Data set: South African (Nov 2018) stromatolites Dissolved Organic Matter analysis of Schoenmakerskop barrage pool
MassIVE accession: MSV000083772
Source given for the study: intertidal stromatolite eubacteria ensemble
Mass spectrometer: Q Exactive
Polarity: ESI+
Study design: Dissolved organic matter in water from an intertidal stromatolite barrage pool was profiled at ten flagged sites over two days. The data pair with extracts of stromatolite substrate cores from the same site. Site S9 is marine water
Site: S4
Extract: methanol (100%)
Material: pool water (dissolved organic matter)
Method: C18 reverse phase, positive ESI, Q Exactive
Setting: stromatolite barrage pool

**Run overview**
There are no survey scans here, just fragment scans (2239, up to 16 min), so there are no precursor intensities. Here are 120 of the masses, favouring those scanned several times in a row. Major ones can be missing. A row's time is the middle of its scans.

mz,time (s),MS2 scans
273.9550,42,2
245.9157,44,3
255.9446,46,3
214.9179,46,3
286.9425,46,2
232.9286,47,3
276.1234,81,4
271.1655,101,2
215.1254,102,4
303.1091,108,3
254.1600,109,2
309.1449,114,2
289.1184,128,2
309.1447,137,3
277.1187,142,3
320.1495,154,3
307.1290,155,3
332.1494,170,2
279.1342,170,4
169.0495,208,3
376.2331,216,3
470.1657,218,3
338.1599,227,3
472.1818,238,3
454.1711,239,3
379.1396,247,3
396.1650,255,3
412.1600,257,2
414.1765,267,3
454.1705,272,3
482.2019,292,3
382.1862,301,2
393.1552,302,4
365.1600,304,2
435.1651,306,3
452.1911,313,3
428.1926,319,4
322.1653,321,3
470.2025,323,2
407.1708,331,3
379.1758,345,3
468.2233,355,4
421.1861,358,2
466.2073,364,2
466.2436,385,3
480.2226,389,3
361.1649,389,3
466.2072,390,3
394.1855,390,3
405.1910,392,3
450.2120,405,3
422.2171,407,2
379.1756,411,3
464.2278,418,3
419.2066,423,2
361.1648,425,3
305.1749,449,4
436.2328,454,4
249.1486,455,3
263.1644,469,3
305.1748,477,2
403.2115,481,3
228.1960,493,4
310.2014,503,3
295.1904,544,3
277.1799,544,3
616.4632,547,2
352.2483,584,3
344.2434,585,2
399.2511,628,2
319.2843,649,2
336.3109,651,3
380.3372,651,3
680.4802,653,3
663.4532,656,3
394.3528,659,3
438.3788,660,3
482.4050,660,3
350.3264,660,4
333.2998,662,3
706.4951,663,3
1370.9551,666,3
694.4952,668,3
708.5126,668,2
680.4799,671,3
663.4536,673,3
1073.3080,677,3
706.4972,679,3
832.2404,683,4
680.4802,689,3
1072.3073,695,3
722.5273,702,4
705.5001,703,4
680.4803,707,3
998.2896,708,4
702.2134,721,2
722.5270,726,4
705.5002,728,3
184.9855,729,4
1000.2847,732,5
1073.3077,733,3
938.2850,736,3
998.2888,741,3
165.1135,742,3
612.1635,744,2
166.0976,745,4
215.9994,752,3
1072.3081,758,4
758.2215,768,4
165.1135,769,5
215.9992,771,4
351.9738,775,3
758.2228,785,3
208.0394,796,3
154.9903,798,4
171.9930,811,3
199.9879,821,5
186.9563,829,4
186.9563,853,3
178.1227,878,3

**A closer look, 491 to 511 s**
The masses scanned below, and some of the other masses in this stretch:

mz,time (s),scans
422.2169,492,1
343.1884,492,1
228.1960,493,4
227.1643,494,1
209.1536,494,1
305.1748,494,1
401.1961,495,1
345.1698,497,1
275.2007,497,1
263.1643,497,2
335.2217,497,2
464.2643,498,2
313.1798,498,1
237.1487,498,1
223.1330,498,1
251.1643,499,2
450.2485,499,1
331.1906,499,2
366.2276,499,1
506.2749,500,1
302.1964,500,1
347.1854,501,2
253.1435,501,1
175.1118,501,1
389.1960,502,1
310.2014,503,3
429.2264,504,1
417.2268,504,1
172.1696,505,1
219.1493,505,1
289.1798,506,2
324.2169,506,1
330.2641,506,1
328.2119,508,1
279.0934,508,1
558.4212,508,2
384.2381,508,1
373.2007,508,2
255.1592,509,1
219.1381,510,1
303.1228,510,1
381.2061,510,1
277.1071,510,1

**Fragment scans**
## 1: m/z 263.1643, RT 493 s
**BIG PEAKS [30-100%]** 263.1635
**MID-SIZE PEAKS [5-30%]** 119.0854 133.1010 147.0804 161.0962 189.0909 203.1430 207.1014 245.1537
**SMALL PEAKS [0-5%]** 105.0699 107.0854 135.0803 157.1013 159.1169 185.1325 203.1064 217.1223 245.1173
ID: Ion formula C16H23O3+; adduct and structure open. Confidence 1.00.
Assigned peaks:
- 263.1635 = precursor
- 245.1537 = C16H21O2+
- 217.1223 = C14H17O2+
- 207.1014 = C12H15O3+
- 203.1430 = C14H19O+
- 203.1064 = C13H15O2+
- 189.0909 = C12H13O2+
- 185.1325 = C14H17+
- 161.0962 = C11H13O+
- 159.1169 = C12H15+
- 157.1013 = C12H13+
- 147.0804 = C10H11O+
- 135.0803 = C9H11O+
- 133.1010 = C10H13+
- 119.0854 = C9H11+
- 107.0854 = C8H11+
- 105.0699 = C8H9+

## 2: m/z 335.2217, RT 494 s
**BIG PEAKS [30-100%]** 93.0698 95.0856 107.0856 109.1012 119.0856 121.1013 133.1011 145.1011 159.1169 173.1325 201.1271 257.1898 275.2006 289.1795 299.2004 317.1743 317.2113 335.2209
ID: Ion formula C20H31O4+; adduct and structure open. Confidence 1.00.
Assigned peaks:
- 335.2209 = precursor
- 317.2113 = C20H29O3+
- 299.2004 = C20H27O2+
- 289.1795 = C18H25O3+
- 275.2006 = C18H27O2+
- 257.1898 = C18H25O+
- 201.1271 = C14H17O+
- 173.1325 = C13H17+
- 159.1169 = C12H15+
- 145.1011 = C11H13+
- 133.1011 = C10H13+
- 121.1013 = C9H13+
- 119.0856 = C9H11+
- 109.1012 = C8H13+
- 107.0856 = C8H11+
- 95.0856 = C7H11+
- 93.0698 = C7H9+

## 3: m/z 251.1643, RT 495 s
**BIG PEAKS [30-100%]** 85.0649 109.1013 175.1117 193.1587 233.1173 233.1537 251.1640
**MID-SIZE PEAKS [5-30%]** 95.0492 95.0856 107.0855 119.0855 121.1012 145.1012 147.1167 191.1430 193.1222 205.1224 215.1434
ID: Ion formula C15H23O3+; adduct and structure open. Confidence 1.00.
Assigned peaks:
- 251.1640 = precursor
- 233.1537 = C15H21O2+
- 215.1434 = C15H19O+
- 205.1224 = C13H17O2+
- 193.1587 = C13H21O+
- 193.1222 = C12H17O2+
- 191.1430 = C13H19O+
- 175.1117 = C12H15O+
- 147.1167 = C11H15+
- 145.1012 = C11H13+
- 121.1012 = C9H13+
- 119.0855 = C9H11+
- 109.1013 = C8H13+
- 107.0855 = C8H11+
- 95.0856 = C7H11+
- 95.0492 = C6H7O+
- 85.0649 = C5H9O+

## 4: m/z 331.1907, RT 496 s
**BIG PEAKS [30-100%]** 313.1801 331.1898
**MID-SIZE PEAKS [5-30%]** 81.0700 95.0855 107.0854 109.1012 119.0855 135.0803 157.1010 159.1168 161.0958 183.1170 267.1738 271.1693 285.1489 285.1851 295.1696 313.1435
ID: Ion formula C20H27O4+; adduct and structure open. Confidence 1.00.
Assigned peaks:
- 331.1898 = precursor
- 313.1801 = C20H25O3+
- 295.1696 = C20H23O2+
- 285.1851 = C19H25O2+
- 285.1489 = C18H21O3+
- 271.1693 = C18H23O2+
- 267.1738 = C19H23O+
- 183.1170 = C14H15+
- 161.0958 = C11H13O+
- 159.1168 = C12H15+
- 157.1010 = C12H13+
- 135.0803 = C9H11O+
- 119.0855 = C9H11+
- 109.1012 = C8H13+
- 107.0854 = C8H11+
- 95.0855 = C7H11+
- 81.0700 = C6H9+

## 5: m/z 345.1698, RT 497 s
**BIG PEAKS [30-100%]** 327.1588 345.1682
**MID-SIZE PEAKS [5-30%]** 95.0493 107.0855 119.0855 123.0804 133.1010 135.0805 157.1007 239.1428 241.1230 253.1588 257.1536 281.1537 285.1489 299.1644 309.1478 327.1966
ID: Ion formula C20H25O5+; adduct and structure open. Confidence 1.00.
Assigned peaks:
- 345.1682 = precursor
- 327.1588 = C20H23O4+
- 309.1478 = C20H21O3+
- 299.1644 = C19H23O3+
- 285.1489 = C18H21O3+
- 281.1537 = C19H21O2+
- 257.1536 = C17H21O2+
- 253.1588 = C18H21O+
- 241.1230 = C16H17O2+
- 239.1428 = C17H19O+
- 157.1007 = C12H13+
- 135.0805 = C9H11O+
- 133.1010 = C10H13+
- 123.0804 = C8H11O+
- 119.0855 = C9H11+
- 107.0855 = C8H11+
- 95.0493 = C6H7O+

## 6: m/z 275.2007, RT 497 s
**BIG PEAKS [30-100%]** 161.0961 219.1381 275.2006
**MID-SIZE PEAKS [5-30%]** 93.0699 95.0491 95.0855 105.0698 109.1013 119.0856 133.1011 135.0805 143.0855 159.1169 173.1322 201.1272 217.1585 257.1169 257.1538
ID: Ion formula C18H27O2+; adduct and structure open. Confidence 1.00.
Assigned peaks:
- 275.2006 = precursor
- 219.1381 = C14H19O2+
- 217.1585 = C15H21O+
- 201.1272 = C14H17O+
- 173.1322 = C13H17+
- 161.0961 = C11H13O+
- 159.1169 = C12H15+
- 143.0855 = C11H11+
- 135.0805 = C9H11O+
- 133.1011 = C10H13+
- 119.0856 = C9H11+
- 109.1013 = C8H13+
- 105.0698 = C8H9+
- 95.0855 = C7H11+
- 95.0491 = C6H7O+
- 93.0699 = C7H9+

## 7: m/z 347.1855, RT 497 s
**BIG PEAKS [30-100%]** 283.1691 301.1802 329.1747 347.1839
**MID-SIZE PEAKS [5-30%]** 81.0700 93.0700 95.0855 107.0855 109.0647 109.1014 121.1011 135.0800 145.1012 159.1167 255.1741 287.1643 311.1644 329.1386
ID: Ion formula C20H27O5+; adduct and structure open. Confidence 1.00.
Assigned peaks:
- 347.1839 = precursor
- 329.1747 = C20H25O4+
- 311.1644 = C20H23O3+
- 301.1802 = C19H25O3+
- 287.1643 = C18H23O3+
- 283.1691 = C19H23O2+
- 255.1741 = C18H23O+
- 159.1167 = C12H15+
- 145.1012 = C11H13+
- 135.0800 = C9H11O+
- 121.1011 = C9H13+
- 109.1014 = C8H13+
- 109.0647 = C7H9O+
- 107.0855 = C8H11+
- 95.0855 = C7H11+
- 93.0700 = C7H9+
- 81.0700 = C6H9+

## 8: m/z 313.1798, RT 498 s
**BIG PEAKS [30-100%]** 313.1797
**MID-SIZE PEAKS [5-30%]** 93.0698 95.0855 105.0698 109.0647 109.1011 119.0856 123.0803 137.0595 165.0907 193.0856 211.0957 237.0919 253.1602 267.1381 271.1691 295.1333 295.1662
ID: Ion formula C20H25O3+; adduct and structure open. Confidence 0.99.
Assigned peaks:
- 313.1797 = precursor
- 271.1691 = C18H23O2+
- 267.1381 = C18H19O2+
- 193.0856 = C11H13O3+
- 165.0907 = C10H13O2+
- 137.0595 = C8H9O2+
- 123.0803 = C8H11O+
- 119.0856 = C9H11+
- 109.1011 = C8H13+
- 109.0647 = C7H9O+
- 105.0698 = C8H9+
- 95.0855 = C7H11+
- 93.0698 = C7H9+

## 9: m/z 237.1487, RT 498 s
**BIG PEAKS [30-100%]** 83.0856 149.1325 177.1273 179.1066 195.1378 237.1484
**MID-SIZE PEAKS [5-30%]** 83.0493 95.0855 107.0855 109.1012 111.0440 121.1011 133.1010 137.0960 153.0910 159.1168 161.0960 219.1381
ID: Likely formula C14H20O3 ([M+H]+, ion C14H21O3+). Confidence 0.78.
Assigned peaks:
- 237.1484 = precursor
- 219.1381 = C14H19O2+
- 195.1378 = C12H19O2+
- 179.1066 = C11H15O2+
- 177.1273 = C12H17O+
- 161.0960 = C11H13O+
- 159.1168 = C12H15+
- 153.0910 = C9H13O2+
- 149.1325 = C11H17+
- 137.0960 = C9H13O+
- 133.1010 = C10H13+
- 121.1011 = C9H13+
- 111.0440 = C6H7O2+
- 109.1012 = C8H13+
- 107.0855 = C8H11+
- 95.0855 = C7H11+
- 83.0856 = C6H11+
- 83.0493 = C5H7O+

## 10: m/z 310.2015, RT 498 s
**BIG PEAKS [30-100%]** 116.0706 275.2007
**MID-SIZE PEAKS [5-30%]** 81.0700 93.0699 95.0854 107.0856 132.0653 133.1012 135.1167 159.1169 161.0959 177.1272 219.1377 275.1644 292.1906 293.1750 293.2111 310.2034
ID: Ion formula C17H28NO4+; adduct and structure open. Confidence 0.99.
Assigned peaks:
- 310.2034 = precursor
- 293.1750 = C17H25O4+
- 292.1906 = C17H26NO3+
- 275.1644 = C17H23O3+
- 219.1377 = C14H19O2+
- 177.1272 = C12H17O+
- 161.0959 = C11H13O+
- 159.1169 = C12H15+
- 135.1167 = C10H15+
- 133.1012 = C10H13+
- 132.0653 = C5H10NO3+
- 116.0706 = C5H10NO2+
- 107.0856 = C8H11+
- 95.0854 = C7H11+
- 93.0699 = C7H9+
- 81.0700 = C6H9+

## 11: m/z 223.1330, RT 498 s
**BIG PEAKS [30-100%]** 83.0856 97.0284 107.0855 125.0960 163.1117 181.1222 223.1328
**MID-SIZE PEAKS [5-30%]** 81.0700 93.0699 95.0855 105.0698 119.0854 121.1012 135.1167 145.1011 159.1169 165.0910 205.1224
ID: Ion formula C13H19O3+; adduct and structure open. Confidence 1.00.
Assigned peaks:
- 223.1328 = precursor
- 205.1224 = C13H17O2+
- 181.1222 = C11H17O2+
- 165.0910 = C10H13O2+
- 163.1117 = C11H15O+
- 159.1169 = C12H15+
- 145.1011 = C11H13+
- 135.1167 = C10H15+
- 125.0960 = C8H13O+
- 121.1012 = C9H13+
- 119.0854 = C9H11+
- 107.0855 = C8H11+
- 105.0698 = C8H9+
- 97.0284 = C5H5O2+
- 95.0855 = C7H11+
- 93.0699 = C7H9+
- 83.0856 = C6H11+
- 81.0700 = C6H9+

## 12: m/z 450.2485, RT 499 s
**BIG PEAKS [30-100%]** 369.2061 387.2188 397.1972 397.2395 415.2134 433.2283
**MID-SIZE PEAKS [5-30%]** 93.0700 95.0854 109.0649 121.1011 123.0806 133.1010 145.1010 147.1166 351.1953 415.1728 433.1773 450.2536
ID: Likely formula C24H32O7 ([M+NH4]+, ion C24H36NO7+). Confidence 0.87.
Assigned peaks:
- 450.2536 = precursor
- 369.2061 = C23H29O4+
- 351.1953 = C23H27O3+
- 147.1166 = C11H15+
- 145.1010 = C11H13+
- 133.1010 = C10H13+
- 123.0806 = C8H11O+
- 121.1011 = C9H13+
- 109.0649 = C7H9O+
- 95.0854 = C7H11+
- 93.0700 = C7H9+

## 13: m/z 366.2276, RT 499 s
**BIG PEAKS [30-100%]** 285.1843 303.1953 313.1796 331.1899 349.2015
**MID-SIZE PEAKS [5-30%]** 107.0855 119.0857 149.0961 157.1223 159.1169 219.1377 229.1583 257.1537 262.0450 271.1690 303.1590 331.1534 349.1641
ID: Likely formula C20H28O5 ([M+NH4]+, ion C20H32NO5+). Confidence 0.96.
Assigned peaks:
- 349.2015 = C20H29O5+
- 331.1899 = C20H27O4+
- 313.1796 = C20H25O3+
- 303.1953 = C19H27O3+
- 303.1590 = C18H23O4+
- 285.1843 = C19H25O2+
- 271.1690 = C18H23O2+
- 257.1537 = C17H21O2+
- 229.1583 = C16H21O+
- 219.1377 = C14H19O2+
- 159.1169 = C12H15+
- 157.1223 = C9H17O2+
- 149.0961 = C10H13O+
- 119.0857 = C9H11+
- 107.0855 = C8H11+

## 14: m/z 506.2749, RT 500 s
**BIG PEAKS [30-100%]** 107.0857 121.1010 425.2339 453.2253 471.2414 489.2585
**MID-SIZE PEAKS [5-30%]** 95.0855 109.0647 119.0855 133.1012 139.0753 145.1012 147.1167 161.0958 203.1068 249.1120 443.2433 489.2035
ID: Tentative composition C27H40NO8+. Confidence 0.59.
Assigned peaks:
- 443.2433 = C26H35O6+
- 249.1120 = C14H17O4+
- 203.1068 = C13H15O2+
- 161.0958 = C11H13O+
- 147.1167 = C11H15+
- 145.1012 = C11H13+
- 139.0753 = C8H11O2+
- 133.1012 = C10H13+
- 121.1010 = C9H13+
- 119.0855 = C9H11+
- 109.0647 = C7H9O+
- 107.0857 = C8H11+
- 95.0855 = C7H11+

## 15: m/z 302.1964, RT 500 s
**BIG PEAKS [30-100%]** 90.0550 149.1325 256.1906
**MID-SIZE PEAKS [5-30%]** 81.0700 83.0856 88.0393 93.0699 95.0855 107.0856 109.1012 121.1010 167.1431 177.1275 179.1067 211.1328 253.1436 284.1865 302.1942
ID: Likely formula C15H27NO5 ([M+H]+, ion C15H28NO5+). Confidence 0.98.
Assigned peaks:
- 302.1942 = precursor
- 284.1865 = C15H26NO4+
- 256.1906 = C14H26NO3+
- 253.1436 = C14H21O4+
- 211.1328 = C12H19O3+
- 177.1275 = C12H17O+
- 167.1431 = C11H19O+
- 149.1325 = C11H17+
- 121.1010 = C9H13+
- 109.1012 = C8H13+
- 107.0856 = C8H11+
- 95.0855 = C7H11+
- 93.0699 = C7H9+
- 90.0550 = C3H8NO2+
- 88.0393 = C3H6NO2+
- 83.0856 = C6H11+
- 81.0700 = C6H9+

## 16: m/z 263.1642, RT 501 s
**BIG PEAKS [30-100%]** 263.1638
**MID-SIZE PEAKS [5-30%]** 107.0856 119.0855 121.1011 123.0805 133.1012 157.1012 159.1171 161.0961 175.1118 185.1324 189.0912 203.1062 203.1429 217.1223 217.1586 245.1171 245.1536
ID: Ion formula C16H23O3+; adduct and structure open. Confidence 1.00.
Assigned peaks:
- 263.1638 = precursor
- 245.1536 = C16H21O2+
- 217.1586 = C15H21O+
- 217.1223 = C14H17O2+
- 203.1429 = C14H19O+
- 203.1062 = C13H15O2+
- 189.0912 = C12H13O2+
- 185.1324 = C14H17+
- 175.1118 = C12H15O+
- 161.0961 = C11H13O+
- 159.1171 = C12H15+
- 157.1012 = C12H13+
- 133.1012 = C10H13+
- 123.0805 = C8H11O+
- 121.1011 = C9H13+
- 119.0855 = C9H11+
- 107.0856 = C8H11+

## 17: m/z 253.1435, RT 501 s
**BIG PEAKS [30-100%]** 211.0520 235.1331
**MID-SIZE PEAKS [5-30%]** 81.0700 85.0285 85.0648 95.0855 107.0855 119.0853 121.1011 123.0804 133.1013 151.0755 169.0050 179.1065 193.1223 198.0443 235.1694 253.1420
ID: Ion formula C14H21O4+; adduct and structure open. Confidence 1.00.
Assigned peaks:
- 253.1420 = precursor
- 235.1331 = C14H19O3+
- 193.1223 = C12H17O2+
- 179.1065 = C11H15O2+
- 151.0755 = C9H11O2+
- 133.1013 = C10H13+
- 123.0804 = C8H11O+
- 121.1011 = C9H13+
- 119.0853 = C9H11+
- 107.0855 = C8H11+
- 95.0855 = C7H11+
- 85.0648 = C5H9O+
- 85.0285 = C4H5O2+
- 81.0700 = C6H9+

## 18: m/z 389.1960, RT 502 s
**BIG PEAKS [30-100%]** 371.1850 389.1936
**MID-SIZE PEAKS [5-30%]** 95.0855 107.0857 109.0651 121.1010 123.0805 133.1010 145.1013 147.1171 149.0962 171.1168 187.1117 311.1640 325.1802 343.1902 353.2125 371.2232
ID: Likely formula C22H28O6 ([M+H]+, ion C22H29O6+). Confidence 0.85.
Ranked candidates for C22H28O6 [M+H]+:
- Quassin, COC1=CC(C)C2CC3OC(=O)CC4C(C)=C(OC)C(=O)C(C2(C)C1=O)C34C: 0.44
- COC1=CC(C)C2CC3OC(=O)C=C4C(C)C5OCOC5C(C43C)C2(C)C1=O: 0.05
- other: 0.51
Assigned peaks:
- 389.1936 = precursor
- 371.1850 = C22H27O5+
- 343.1902 = C21H27O4+
- 325.1802 = C21H25O3+
- 311.1640 = C20H23O3+
- 187.1117 = C13H15O+
- 171.1168 = C13H15+
- 149.0962 = C10H13O+
- 147.1171 = C11H15+
- 145.1013 = C11H13+
- 133.1010 = C10H13+
- 123.0805 = C8H11O+
- 121.1010 = C9H13+
- 109.0651 = C7H9O+
- 107.0857 = C8H11+
- 95.0855 = C7H11+

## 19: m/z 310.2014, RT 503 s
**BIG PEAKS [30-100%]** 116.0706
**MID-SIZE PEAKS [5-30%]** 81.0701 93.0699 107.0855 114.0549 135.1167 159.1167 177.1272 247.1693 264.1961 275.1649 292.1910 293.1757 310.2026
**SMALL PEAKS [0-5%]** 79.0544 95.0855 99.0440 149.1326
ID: Ion formula C17H28NO4+; adduct and structure open. Confidence 1.00. Class: Carboxylic acids and derivatives.
Assigned peaks:
- 310.2026 = precursor
- 293.1757 = C17H25O4+
- 292.1910 = C17H26NO3+
- 275.1649 = C17H23O3+
- 264.1961 = C16H26NO2+
- 247.1693 = C16H23O2+
- 177.1272 = C12H17O+
- 159.1167 = C12H15+
- 149.1326 = C11H17+
- 135.1167 = C10H15+
- 116.0706 = C5H10NO2+
- 114.0549 = C5H8NO2+
- 107.0855 = C8H11+
- 99.0440 = C5H7O2+
- 95.0855 = C7H11+
- 93.0699 = C7H9+
- 81.0701 = C6H9+
- 79.0544 = C6H7+

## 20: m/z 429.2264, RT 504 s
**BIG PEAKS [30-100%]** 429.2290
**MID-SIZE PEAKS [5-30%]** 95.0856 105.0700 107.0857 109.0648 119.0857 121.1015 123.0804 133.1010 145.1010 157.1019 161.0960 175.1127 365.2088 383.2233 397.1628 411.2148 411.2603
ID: Tentative composition C25H33O6+. This scan alone may not settle the call. Confidence 0.84.
Assigned peaks:
- 429.2290 = precursor
- 161.0960 = C11H13O+
- 157.1019 = C12H13+
- 145.1010 = C11H13+
- 133.1010 = C10H13+
- 123.0804 = C8H11O+
- 121.1015 = C9H13+
- 119.0857 = C9H11+
- 109.0648 = C7H9O+
- 107.0857 = C8H11+
- 105.0700 = C8H9+
- 95.0856 = C7H11+

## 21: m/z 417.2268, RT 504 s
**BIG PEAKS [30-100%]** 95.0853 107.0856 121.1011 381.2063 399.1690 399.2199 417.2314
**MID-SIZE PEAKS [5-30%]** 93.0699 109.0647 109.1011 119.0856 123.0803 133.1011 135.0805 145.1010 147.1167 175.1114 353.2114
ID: Neutral losses: 2 H2O to 381.2063, CH2O2 + H2O to 353.2114. Small ions: 147.1167 C11H15+, 145.1010 C11H13+, 135.0805 C9H11O+, 133.1011 C10H13+, 123.0803 C8H11O+, 121.1011 C9H13+, 119.0856 C9H11+, 109.1011 C8H13+, 109.0647 C7H9O+, 107.0856 C8H11+, 95.0853 C7H11+, 93.0699 C7H9+.

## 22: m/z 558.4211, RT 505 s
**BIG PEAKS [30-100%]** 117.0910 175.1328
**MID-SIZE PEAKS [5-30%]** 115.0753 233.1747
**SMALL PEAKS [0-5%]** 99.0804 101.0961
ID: [M+NH4]+ of C27H56O10; best candidate, uncertain: PPG (9), CC(O)COC(C)COC(C)COC(C)COC(C)COC(C)COC(C)COC(C)COC(C)CO. Confidence 0.67. Class: Organooxygen compounds.
Ranked candidates for C27H56O10 [M+NH4]+:
- PPG (9), CC(O)COC(C)COC(C)COC(C)COC(C)COC(C)COC(C)COC(C)COC(C)CO: 0.67
- other: 0.33
Assigned peaks:
- 233.1747 = C12H25O4+
- 175.1328 = C9H19O3+
- 117.0910 = C6H13O2+
- 115.0753 = C6H11O2+
- 101.0961 = C6H13O+
- 99.0804 = C6H11O+

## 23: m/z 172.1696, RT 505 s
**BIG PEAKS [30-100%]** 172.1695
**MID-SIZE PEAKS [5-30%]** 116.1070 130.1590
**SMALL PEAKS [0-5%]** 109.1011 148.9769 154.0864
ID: Likely formula C10H21NO ([M+H]+, ion C10H22NO+). Confidence 0.98. Class: Carboxylic acids and derivatives.
Ranked candidates for C10H21NO [M+H]+:
- N,N-Dibutylacetamide, CCCCN(CCCC)C(C)=O: 0.17
- other: 0.83
Assigned peaks:
- 172.1695 = precursor
- 130.1590 = C8H20N+
- 116.1070 = C6H14NO+
- 109.1011 = C8H13+

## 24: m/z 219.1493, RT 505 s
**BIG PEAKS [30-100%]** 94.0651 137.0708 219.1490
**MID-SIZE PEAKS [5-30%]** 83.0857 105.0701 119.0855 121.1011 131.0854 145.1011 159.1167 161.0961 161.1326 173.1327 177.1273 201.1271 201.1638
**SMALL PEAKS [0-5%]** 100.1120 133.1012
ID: Likely 1-cyclohexyl-3-phenylurea, O=C(Nc1ccccc1)NC1CCCCC1 (C13H18N2O, [M+H]+). Confidence 0.77. Class: Benzene and substituted derivatives.
Ranked candidates for C13H18N2O [M+H]+:
- 1-cyclohexyl-3-phenylurea, O=C(Nc1ccccc1)NC1CCCCC1: 0.77
- other: 0.23
Assigned peaks:
- 219.1490 = precursor
- 177.1273 = C12H17O+
- 161.1326 = C12H17+
- 161.0961 = C11H13O+
- 159.1167 = C12H15+
- 145.1011 = C11H13+
- 137.0708 = C7H9N2O+
- 133.1012 = C10H13+
- 131.0854 = C10H11+
- 121.1011 = C9H13+
- 119.0855 = C9H11+
- 105.0701 = C8H9+
- 100.1120 = C6H14N+
- 94.0651 = C6H8N+
- 83.0857 = C6H11+

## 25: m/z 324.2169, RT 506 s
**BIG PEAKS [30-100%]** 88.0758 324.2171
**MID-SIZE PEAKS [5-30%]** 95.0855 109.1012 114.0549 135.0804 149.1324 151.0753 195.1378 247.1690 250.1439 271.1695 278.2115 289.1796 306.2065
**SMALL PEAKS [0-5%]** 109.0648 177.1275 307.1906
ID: Ion formula C18H30NO4+; adduct and structure open. Confidence 1.00.
Assigned peaks:
- 324.2171 = precursor
- 307.1906 = C18H27O4+
- 306.2065 = C18H28NO3+
- 289.1796 = C18H25O3+
- 278.2115 = C17H28NO2+
- 271.1695 = C18H23O2+
- 250.1439 = C14H20NO3+
- 247.1690 = C16H23O2+
- 195.1378 = C12H19O2+
- 177.1275 = C12H17O+
- 151.0753 = C9H11O2+
- 149.1324 = C11H17+
- 135.0804 = C9H11O+
- 114.0549 = C5H8NO2+
- 109.1012 = C8H13+
- 109.0648 = C7H9O+
- 95.0855 = C7H11+
- 88.0758 = C4H10NO+

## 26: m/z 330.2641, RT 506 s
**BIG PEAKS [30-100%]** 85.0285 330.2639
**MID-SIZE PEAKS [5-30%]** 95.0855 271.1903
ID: [M+H]+ of CAR 11:0, C18H35NO4 (rule-based lipid annotation).
Assigned peaks:
- 330.2639 = precursor
- 271.1903 = C15H27O4+
- 95.0855 = C7H11+
- 85.0285 = C4H5O2+

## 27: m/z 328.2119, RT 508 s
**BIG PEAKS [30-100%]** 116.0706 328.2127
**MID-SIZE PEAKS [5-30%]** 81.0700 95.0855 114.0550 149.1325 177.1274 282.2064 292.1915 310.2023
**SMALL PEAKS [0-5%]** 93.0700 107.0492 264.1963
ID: Ion formula C17H30NO5+; adduct and structure open. Confidence 1.00. Class: Carboxylic acids and derivatives.
Assigned peaks:
- 328.2127 = precursor
- 292.1915 = C17H26NO3+
- 282.2064 = C16H28NO3+
- 264.1963 = C16H26NO2+
- 177.1274 = C12H17O+
- 149.1325 = C11H17+
- 116.0706 = C5H10NO2+
- 114.0550 = C5H8NO2+
- 107.0492 = C7H7O+
- 95.0855 = C7H11+
- 93.0700 = C7H9+
- 81.0700 = C6H9+

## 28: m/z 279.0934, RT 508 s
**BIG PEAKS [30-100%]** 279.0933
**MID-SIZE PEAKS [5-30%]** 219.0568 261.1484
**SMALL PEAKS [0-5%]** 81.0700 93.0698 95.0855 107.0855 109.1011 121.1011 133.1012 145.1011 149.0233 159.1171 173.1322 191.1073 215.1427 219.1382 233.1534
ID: Ion formula C18H16OP+; adduct and structure open.

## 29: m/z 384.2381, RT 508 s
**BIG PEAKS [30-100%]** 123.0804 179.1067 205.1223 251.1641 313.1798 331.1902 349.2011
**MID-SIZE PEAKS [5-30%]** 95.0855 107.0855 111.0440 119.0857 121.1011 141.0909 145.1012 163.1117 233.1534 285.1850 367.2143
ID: Likely formula C20H30O6 ([M+NH4]+, ion C20H34NO6+). Confidence 0.99.
Assigned peaks:
- 349.2011 = C20H29O5+
- 331.1902 = C20H27O4+
- 313.1798 = C20H25O3+
- 285.1850 = C19H25O2+
- 251.1641 = C15H23O3+
- 233.1534 = C15H21O2+
- 205.1223 = C13H17O2+
- 179.1067 = C11H15O2+
- 163.1117 = C11H15O+
- 145.1012 = C11H13+
- 141.0909 = C8H13O2+
- 123.0804 = C8H11O+
- 121.1011 = C9H13+
- 119.0857 = C9H11+
- 111.0440 = C6H7O2+
- 107.0855 = C8H11+
- 95.0855 = C7H11+

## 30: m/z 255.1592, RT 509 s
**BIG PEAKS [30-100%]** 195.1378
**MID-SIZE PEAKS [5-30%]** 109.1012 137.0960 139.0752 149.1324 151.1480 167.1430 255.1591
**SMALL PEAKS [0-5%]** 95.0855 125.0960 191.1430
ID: Ion formula C14H23O4+; adduct and structure open. Confidence 0.99.
Assigned peaks:
- 255.1591 = precursor
- 195.1378 = C12H19O2+
- 191.1430 = C13H19O+
- 167.1430 = C11H19O+
- 151.1480 = C11H19+
- 149.1324 = C11H17+
- 139.0752 = C8H11O2+
- 137.0960 = C9H13O+
- 125.0960 = C8H13O+
- 109.1012 = C8H13+
- 95.0855 = C7H11+

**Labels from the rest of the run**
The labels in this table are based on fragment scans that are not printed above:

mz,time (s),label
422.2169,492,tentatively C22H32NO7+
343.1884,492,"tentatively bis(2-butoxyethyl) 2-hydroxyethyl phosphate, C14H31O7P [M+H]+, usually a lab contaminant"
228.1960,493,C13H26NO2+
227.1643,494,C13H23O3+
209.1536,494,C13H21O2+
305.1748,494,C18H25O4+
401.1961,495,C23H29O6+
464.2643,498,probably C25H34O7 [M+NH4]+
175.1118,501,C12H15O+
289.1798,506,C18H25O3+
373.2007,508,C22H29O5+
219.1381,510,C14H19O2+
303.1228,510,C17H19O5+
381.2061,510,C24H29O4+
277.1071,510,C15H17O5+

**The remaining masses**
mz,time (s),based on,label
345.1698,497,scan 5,C20H25O5+
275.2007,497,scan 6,C18H27O2+
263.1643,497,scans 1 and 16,C16H23O3+
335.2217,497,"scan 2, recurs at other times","C20H31O4+ (perhaps background, or a peak's tail)"
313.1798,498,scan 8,C20H25O3+
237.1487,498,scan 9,probably C14H20O3 [M+H]+
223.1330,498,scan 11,C13H19O3+
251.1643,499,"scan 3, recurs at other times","C15H23O3+ (perhaps background, or a peak's tail)"
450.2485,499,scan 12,probably C24H32O7 [M+NH4]+
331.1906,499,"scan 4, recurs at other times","C20H27O4+ (perhaps background, or a peak's tail)"
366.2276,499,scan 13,probably C20H28O5 [M+NH4]+
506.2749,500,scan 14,tentatively C27H40NO8+
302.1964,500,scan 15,probably C15H27NO5 [M+H]+
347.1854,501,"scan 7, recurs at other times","C20H27O5+ (perhaps background, or a peak's tail)"
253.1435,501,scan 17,C14H21O4+
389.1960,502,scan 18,probably C22H28O6 [M+H]+
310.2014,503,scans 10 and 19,C17H28NO4+
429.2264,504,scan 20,tentatively C25H33O6+
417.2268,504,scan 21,not assigned
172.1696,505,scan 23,probably C10H21NO [M+H]+
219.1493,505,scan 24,"likely 1-cyclohexyl-3-phenylurea, C13H18N2O [M+H]+"
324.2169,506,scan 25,C18H30NO4+
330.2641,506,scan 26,"CAR 11:0, C18H35NO4 [M+H]+"
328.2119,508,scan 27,C17H30NO5+
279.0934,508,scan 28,probably C18H16OP+
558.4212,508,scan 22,"tentatively PPG (9), C27H56O10 [M+NH4]+, usually a lab contaminant"
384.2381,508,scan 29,probably C20H30O6 [M+NH4]+
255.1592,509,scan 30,C14H23O4+